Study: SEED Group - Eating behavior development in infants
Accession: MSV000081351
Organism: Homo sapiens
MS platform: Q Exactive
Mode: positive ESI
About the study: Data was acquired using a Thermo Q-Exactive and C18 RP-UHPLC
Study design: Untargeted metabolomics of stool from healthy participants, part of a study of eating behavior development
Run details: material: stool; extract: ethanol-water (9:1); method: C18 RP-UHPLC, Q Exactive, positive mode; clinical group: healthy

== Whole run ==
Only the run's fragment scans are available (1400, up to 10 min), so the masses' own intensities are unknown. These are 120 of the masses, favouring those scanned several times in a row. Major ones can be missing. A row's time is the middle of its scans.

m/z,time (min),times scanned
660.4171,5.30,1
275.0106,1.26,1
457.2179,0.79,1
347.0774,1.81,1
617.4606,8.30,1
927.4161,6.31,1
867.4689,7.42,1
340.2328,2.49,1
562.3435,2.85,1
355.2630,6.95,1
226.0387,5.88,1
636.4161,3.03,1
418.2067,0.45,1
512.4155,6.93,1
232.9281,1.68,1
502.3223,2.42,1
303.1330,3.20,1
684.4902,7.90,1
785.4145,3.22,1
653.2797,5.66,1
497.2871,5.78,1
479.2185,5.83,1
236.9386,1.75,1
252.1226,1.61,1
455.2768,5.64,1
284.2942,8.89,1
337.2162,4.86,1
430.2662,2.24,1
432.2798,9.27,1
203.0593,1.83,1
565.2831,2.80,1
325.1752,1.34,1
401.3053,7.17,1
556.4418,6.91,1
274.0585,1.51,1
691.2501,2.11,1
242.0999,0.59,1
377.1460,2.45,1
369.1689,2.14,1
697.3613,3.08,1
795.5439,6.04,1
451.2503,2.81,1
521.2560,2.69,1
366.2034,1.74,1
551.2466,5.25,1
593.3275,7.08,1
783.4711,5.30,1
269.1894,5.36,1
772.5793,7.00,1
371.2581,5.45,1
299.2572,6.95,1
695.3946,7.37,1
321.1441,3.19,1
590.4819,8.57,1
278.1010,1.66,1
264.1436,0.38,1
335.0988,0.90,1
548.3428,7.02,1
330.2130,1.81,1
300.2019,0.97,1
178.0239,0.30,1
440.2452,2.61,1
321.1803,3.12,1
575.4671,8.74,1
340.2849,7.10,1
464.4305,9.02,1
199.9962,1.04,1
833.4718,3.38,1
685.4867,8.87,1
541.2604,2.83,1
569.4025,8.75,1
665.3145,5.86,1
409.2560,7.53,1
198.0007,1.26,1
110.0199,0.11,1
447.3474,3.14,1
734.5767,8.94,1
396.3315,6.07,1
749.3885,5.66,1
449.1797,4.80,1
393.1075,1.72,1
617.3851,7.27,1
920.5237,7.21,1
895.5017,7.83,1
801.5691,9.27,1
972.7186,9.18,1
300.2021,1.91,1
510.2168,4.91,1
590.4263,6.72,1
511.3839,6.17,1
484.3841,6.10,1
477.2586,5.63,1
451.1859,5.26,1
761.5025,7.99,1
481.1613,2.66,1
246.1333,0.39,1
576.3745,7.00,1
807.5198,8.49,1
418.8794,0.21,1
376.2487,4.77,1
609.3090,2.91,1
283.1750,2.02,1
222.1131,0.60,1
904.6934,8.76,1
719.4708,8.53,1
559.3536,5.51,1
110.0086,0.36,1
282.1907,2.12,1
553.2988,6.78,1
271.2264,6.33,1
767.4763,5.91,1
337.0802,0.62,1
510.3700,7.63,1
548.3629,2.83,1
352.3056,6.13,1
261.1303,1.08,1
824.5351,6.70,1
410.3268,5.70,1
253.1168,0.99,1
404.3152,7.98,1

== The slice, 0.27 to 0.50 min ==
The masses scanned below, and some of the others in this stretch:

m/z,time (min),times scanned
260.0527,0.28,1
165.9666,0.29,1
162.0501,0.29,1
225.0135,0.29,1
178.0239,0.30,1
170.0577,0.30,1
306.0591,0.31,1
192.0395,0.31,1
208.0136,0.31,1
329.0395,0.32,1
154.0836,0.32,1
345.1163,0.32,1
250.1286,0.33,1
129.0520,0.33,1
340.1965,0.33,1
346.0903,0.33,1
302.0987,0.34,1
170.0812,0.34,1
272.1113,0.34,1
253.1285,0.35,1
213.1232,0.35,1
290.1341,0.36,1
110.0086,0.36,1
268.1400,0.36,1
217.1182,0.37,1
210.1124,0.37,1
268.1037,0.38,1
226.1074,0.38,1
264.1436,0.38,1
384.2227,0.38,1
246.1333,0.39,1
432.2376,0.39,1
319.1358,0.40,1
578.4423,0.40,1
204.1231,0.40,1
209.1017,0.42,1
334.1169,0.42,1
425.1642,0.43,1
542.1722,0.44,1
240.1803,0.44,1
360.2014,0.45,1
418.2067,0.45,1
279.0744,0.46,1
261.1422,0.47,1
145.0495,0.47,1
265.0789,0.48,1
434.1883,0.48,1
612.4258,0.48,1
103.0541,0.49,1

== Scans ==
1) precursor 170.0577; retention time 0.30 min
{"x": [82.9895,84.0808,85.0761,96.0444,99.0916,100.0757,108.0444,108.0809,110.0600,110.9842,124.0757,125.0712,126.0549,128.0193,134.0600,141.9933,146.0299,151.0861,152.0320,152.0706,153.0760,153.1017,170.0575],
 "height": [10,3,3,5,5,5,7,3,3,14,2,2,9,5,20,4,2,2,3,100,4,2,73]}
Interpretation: Ion formula probably C6H13KNO2+. This ion alone may not settle the call.

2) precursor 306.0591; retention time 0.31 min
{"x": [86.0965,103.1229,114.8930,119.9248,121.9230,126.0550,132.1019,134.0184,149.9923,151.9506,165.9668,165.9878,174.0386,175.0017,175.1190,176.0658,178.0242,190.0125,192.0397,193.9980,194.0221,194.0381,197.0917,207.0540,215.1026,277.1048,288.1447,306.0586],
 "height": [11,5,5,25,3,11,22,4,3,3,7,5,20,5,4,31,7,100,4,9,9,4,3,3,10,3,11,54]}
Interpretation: Fragments with one fitting formula: 126.0550 C6H8NO2+, 103.1229 C5H15N2+, 86.0965 C5H12N+.

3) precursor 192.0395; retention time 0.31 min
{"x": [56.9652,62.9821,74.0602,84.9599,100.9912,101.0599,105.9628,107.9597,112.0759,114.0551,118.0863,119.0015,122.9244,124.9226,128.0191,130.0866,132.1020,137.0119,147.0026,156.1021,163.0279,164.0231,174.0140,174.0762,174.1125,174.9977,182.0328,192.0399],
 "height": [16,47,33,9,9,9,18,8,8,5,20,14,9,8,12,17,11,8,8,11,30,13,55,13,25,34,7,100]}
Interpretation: Fragments with one fitting formula: 114.0551 C5H8NO2+.

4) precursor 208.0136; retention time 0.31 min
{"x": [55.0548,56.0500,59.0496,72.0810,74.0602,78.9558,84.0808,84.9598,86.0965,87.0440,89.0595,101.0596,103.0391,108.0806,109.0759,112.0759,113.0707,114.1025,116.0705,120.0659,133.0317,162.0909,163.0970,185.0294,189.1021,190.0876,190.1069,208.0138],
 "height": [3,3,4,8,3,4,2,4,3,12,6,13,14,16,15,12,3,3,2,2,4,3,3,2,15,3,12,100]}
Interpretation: Reads as inorganic or metal-containing ion. This scan alone may not settle the call. Estimated probability 0.78.

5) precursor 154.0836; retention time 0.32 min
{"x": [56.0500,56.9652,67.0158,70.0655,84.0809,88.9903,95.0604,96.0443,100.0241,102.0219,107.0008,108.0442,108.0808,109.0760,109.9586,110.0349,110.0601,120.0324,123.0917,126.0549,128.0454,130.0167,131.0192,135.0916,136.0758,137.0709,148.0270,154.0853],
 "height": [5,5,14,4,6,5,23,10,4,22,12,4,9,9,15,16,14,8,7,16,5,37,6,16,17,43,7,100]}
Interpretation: Ion formula probably C6H13NNaO2+. This scan alone may not settle the call.

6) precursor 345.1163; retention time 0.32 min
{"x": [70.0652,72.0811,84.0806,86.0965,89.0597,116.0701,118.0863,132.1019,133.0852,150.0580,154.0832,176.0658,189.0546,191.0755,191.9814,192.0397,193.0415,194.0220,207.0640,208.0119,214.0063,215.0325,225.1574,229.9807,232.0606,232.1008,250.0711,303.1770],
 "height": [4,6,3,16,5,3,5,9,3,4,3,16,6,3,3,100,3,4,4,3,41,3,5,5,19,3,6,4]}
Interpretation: Fragments with one fitting formula: 132.1019 C6H14NO2+, 89.0597 C4H9O2+, 86.0965 C5H12N+, 72.0811 C4H10N+. Commonly read as 86.0965 (leucine or isoleucine immonium), though other structures fit.

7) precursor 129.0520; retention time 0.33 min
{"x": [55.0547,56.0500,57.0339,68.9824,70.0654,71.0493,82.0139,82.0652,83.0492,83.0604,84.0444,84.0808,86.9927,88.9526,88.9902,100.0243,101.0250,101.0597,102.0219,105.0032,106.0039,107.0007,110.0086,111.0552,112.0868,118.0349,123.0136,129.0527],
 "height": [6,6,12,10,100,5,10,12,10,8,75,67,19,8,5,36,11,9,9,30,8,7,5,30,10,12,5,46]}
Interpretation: Fragments with one fitting formula: 84.0444 C4H6NO+, 83.0604 C4H7N2+, 57.0339 C3H5O+, 56.0500 C3H6N+. Commonly read as 84.0444 (glutamate or glutamine fragment), though other structures fit.

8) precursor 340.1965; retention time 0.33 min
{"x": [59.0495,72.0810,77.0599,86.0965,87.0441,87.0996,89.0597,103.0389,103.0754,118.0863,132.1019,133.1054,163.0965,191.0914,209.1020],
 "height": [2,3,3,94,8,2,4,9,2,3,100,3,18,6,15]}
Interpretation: Ion formula probably C14H30NO8+. Estimated probability 0.66.
Peak formulas, by exact mass: 209.1020 C8H17O6+; 191.0914 C8H15O5+; 163.0965 C7H15O4+; 132.1019 C6H14NO2+; 103.0389 C4H7O3+; 87.0441 C4H7O2+; 86.0965 C5H12N+

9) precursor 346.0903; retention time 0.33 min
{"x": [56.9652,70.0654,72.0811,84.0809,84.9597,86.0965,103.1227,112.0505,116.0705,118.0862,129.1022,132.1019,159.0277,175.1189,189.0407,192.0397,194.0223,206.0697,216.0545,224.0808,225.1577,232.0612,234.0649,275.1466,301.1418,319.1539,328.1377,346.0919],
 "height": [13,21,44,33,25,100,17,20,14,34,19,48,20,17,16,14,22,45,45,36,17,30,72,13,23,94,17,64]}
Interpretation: Fragments with one fitting formula: 132.1019 C6H14NO2+, 129.1022 C6H13N2O+, 118.0862 C5H12NO2+, 116.0705 C5H10NO2+, 112.0505 C4H6N3O+, 103.1227 C5H15N2+, 86.0965 C5H12N+, 84.0809 C5H10N+, 72.0811 C4H10N+, 70.0654 C4H8N+. Commonly read as 86.0965 (leucine or isoleucine immonium), 84.0809 (lysine or pipecolate immonium), 70.0654 (proline immonium), though other structures fit.

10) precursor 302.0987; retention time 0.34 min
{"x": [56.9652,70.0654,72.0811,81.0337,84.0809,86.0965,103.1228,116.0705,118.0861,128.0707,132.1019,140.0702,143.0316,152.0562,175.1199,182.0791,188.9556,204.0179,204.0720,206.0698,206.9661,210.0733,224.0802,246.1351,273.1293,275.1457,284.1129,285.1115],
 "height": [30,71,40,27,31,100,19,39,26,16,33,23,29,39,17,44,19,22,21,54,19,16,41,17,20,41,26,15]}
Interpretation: Fragments with one fitting formula: 132.1019 C6H14NO2+, 128.0707 C6H10NO2+, 118.0861 C5H12NO2+, 116.0705 C5H10NO2+, 86.0965 C5H12N+, 84.0809 C5H10N+, 81.0337 C5H5O+, 72.0811 C4H10N+, 70.0654 C4H8N+. Commonly read as 86.0965 (leucine or isoleucine immonium), 84.0809 (lysine or pipecolate immonium), 70.0654 (proline immonium), though other structures fit.

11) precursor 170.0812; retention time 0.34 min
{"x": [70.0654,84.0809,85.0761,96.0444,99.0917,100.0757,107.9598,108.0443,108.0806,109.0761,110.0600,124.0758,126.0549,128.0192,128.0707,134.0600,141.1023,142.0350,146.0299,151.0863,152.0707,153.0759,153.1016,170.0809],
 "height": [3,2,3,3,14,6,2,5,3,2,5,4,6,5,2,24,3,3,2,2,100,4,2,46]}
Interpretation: [M+H]+ of C8H11NO3, probably pyridoxine, Cc1ncc(CO)c(CO)c1O. Estimated probability 0.77.
Peak formulas, by exact mass: 170.0809 precursor; 152.0707 C8H10NO2+ (H2O lost); 134.0600 C8H8NO+ (2 H2O lost); 126.0549 C6H8NO2+ (C2H4O lost); 110.0600 C6H8NO+ (C2H4O2 lost); 108.0443 C6H6NO+ (C2H6O2 lost); 100.0757 C5H10NO+ (C3H2O2 lost)
Chance of each structure for C8H11NO3 [M+H]+: pyridoxine, Cc1ncc(CO)c(CO)c1O (77%); something else (23%)

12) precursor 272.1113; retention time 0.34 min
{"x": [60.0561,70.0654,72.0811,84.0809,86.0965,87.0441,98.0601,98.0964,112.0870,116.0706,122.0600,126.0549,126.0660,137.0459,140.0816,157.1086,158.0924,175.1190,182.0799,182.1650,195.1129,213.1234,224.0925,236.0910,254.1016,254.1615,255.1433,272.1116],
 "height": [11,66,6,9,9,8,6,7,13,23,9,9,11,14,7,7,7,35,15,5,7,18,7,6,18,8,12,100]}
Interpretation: Ion formula probably C12H18NO6+. This ion alone may not settle the call. Estimated probability 0.51.
Peak formulas, by exact mass: 272.1116 precursor; 254.1016 C12H16NO5+ (H2O lost); 236.0910 C12H14NO4+ (2 H2O lost); 224.0925 C11H14NO4+ (CH4O2 lost); 126.0549 C6H8NO2+; 122.0600 C7H8NO+; 116.0706 C5H10NO2+; 98.0964 C6H12N+; 98.0601 C5H8NO+; 87.0441 C4H7O2+; 86.0965 C5H12N+; 84.0809 C5H10N+; 72.0811 C4H10N+; 70.0654 C4H8N+

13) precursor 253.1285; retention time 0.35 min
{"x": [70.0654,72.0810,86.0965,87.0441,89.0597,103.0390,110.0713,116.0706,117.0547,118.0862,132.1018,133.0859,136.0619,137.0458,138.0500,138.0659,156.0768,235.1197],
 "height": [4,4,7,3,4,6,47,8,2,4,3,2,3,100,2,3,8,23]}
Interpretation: Tentatively Histidylproline, NC(Cc1c[nH]cn1)C(=O)N1CCCC1C(=O)O or a related isomer (C11H16N4O3, [M+H]+). Estimated probability 0.59.
Peak formulas, by exact mass: 235.1197 C11H15N4O2+ (H2O lost); 156.0768 C6H10N3O2+ (C5H7NO lost); 137.0458 C5H5N4O+; 118.0862 C5H12NO2+; 116.0706 C5H10NO2+; 110.0713 C5H8N3+; 103.0390 C4H7O3+; 86.0965 C5H12N+; 72.0810 C4H10N+; 70.0654 C4H8N+

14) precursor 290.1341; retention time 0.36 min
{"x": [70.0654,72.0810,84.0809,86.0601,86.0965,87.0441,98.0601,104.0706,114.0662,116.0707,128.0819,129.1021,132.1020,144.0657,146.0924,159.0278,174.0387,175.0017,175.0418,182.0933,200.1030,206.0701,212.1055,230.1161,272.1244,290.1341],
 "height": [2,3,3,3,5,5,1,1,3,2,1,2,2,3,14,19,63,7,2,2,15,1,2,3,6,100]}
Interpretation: Ion formula probably C11H20N3O6+. This scan alone may not settle the call. Estimated probability 0.89.
Peak formulas, by exact mass: 290.1341 precursor; 272.1244 C11H18N3O5+ (H2O lost); 200.1030 C8H14N3O3+ (C3H6O3 lost); 174.0387 C6H8NO5+; 146.0924 C5H12N3O2+; 144.0657 C6H10NO3+; 114.0662 C4H8N3O+; 87.0441 C4H7O2+; 86.0965 C5H12N+; 86.0601 C4H8NO+; 84.0809 C5H10N+; 72.0810 C4H10N+

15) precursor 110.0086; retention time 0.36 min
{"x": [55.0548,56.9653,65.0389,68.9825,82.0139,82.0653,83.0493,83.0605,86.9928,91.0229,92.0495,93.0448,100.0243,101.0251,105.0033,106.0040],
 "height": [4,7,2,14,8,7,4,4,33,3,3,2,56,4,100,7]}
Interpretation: Reads as magnesium adduct ion (MgC3H4NO2+). Estimated probability 0.96.

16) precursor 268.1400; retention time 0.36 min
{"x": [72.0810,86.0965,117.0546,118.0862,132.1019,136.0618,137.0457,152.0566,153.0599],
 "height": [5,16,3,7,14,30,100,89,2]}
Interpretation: Likely formula C11H17N5O3 ([M+H]+, ion C11H18N5O3+). Estimated probability 0.86.
Peak formulas, by exact mass: 152.0566 C5H6N5O+; 137.0457 C5H5N4O+; 136.0618 C5H6N5+; 132.1019 C6H14NO2+; 118.0862 C5H12NO2+; 86.0965 C5H12N+; 72.0810 C4H10N+

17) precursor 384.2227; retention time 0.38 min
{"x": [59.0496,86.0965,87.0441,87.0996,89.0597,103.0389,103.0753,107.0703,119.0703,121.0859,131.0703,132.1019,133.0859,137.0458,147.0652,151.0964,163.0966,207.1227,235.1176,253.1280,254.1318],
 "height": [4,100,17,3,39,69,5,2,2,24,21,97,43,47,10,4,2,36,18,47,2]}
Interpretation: Ranked ion formulas (unconfirmed): C16H34NO9+ 0.71. If C16H34NO9+: fragment formulas: 253.1280 C10H21O7+, 235.1176 C10H19O6+, 207.1227 C9H19O5+, 151.0964 C6H15O4+, 147.0652 C6H11O4+, 131.0703 C6H11O3+, 121.0859 C5H13O3+, 103.0753 C5H11O2+, 103.0389 C4H7O3+, 89.0597 C4H9O2+, 87.0441 C4H7O2+, 59.0496 C3H7O+.

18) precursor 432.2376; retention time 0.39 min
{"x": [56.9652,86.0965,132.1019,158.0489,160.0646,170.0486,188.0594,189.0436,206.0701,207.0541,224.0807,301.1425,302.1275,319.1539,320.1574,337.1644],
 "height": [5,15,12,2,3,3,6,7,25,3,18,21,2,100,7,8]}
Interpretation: Fragments with one fitting formula: 132.1019 C6H14NO2+, 86.0965 C5H12N+.

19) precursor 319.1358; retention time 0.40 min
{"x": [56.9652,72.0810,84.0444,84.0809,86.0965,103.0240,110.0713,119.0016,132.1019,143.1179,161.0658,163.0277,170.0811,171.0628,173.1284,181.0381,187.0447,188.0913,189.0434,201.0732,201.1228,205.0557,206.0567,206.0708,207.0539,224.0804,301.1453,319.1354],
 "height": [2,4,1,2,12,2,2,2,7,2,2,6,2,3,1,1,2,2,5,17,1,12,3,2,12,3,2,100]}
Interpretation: Reads as calcium adduct ion (CaC12H27N2O3S+). Estimated probability 0.52.

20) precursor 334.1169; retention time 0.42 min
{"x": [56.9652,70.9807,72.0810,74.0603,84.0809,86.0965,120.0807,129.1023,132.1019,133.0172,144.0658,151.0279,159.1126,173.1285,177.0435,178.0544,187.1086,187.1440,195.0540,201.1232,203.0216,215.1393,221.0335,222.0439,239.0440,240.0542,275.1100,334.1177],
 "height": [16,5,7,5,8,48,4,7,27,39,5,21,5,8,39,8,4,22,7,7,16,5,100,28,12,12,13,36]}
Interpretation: Reads as calcium adduct ion (CaC12H24NO7+). Estimated probability 0.51.

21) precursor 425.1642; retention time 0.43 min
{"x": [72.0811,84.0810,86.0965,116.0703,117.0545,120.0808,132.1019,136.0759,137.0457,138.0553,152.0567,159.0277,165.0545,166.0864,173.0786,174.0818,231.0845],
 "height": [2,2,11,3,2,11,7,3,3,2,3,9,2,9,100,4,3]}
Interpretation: Fragments with one fitting formula: 132.1019 C6H14NO2+, 120.0808 C8H10N+, 86.0965 C5H12N+.

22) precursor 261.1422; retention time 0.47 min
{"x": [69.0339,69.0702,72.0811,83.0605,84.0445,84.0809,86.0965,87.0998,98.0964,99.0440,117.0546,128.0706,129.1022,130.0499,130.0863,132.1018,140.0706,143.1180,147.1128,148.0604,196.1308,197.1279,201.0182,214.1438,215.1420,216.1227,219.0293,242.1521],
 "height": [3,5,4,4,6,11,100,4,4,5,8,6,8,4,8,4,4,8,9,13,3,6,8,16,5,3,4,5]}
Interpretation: Ion formula probably C9H22N2NaO5+. Possibly formed in the source. Estimated probability 0.78.
Peak formulas, by exact mass: 148.0604 C5H10NO4+; 147.1128 C6H15N2O2+; 143.1180 C7H15N2O+; 132.1018 C6H14NO2+; 130.0863 C6H12NO2+; 130.0499 C5H8NO3+; 129.1022 C6H13N2O+; 128.0706 C6H10NO2+; 117.0546 C5H9O3+; 99.0440 C5H7O2+; 86.0965 C5H12N+; 84.0809 C5H10N+; 84.0445 C4H6NO+; 72.0811 C4H10N+; 69.0702 C5H9+

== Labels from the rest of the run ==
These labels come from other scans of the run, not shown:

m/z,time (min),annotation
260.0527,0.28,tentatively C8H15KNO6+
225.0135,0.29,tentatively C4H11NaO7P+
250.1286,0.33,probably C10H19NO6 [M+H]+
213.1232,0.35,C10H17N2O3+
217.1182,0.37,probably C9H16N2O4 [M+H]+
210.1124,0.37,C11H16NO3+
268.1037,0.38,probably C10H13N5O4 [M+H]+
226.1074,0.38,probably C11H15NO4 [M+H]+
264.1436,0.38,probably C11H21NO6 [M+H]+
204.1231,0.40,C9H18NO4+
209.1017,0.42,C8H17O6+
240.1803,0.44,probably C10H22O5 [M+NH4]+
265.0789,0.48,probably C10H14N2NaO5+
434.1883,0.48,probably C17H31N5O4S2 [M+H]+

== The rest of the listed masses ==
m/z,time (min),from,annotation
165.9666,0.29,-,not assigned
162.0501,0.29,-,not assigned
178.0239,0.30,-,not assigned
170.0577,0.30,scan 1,tentatively C6H13KNO2+
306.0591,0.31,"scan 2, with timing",probably [M+K]+ of the molecule that gives 268.1037 (C10H13N5O4)
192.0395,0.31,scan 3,not assigned
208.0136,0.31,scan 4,probably an inorganic or metal-containing ion
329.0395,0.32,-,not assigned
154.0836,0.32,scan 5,tentatively C6H13NNaO2+
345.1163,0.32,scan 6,not assigned
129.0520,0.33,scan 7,not assigned
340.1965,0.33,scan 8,tentatively C14H30NO8+
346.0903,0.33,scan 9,not assigned
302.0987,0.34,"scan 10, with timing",probably [M+K]+ of the molecule that gives 264.1436 (C11H21NO6)
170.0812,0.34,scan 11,"likely pyridoxine, C8H11NO3 [M+H]+"
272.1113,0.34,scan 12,tentatively C12H18NO6+
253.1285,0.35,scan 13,"tentatively Histidylproline or an isomer, C11H16N4O3 [M+H]+"
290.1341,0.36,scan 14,tentatively C11H20N3O6+
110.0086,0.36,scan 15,probably a magnesium adduct ion
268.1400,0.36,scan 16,probably C11H17N5O3 [M+H]+
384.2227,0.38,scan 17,not assigned
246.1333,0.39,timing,probably [M+H-H2O]+ of the molecule that gives 264.1436 (C11H21NO6)
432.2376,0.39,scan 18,not assigned
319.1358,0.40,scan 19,probably a calcium adduct ion
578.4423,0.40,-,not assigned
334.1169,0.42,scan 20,probably a calcium adduct ion
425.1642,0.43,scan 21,not assigned
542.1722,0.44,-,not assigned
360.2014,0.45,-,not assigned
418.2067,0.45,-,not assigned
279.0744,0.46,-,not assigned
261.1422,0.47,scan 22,tentatively C9H22N2NaO5+
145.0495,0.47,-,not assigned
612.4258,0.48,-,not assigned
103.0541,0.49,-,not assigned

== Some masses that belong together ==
- At 0.38 min, 2 masses probably come from one molecule, C10H13N5O4: 268.1037 [M+H]+ and 306.0591 [M+K]+.
- At 0.38 min, 3 masses probably come from one molecule, C11H21NO6: 264.1436 [M+H]+, 302.0987 [M+K]+ and 246.1333 [M+H-H2O]+.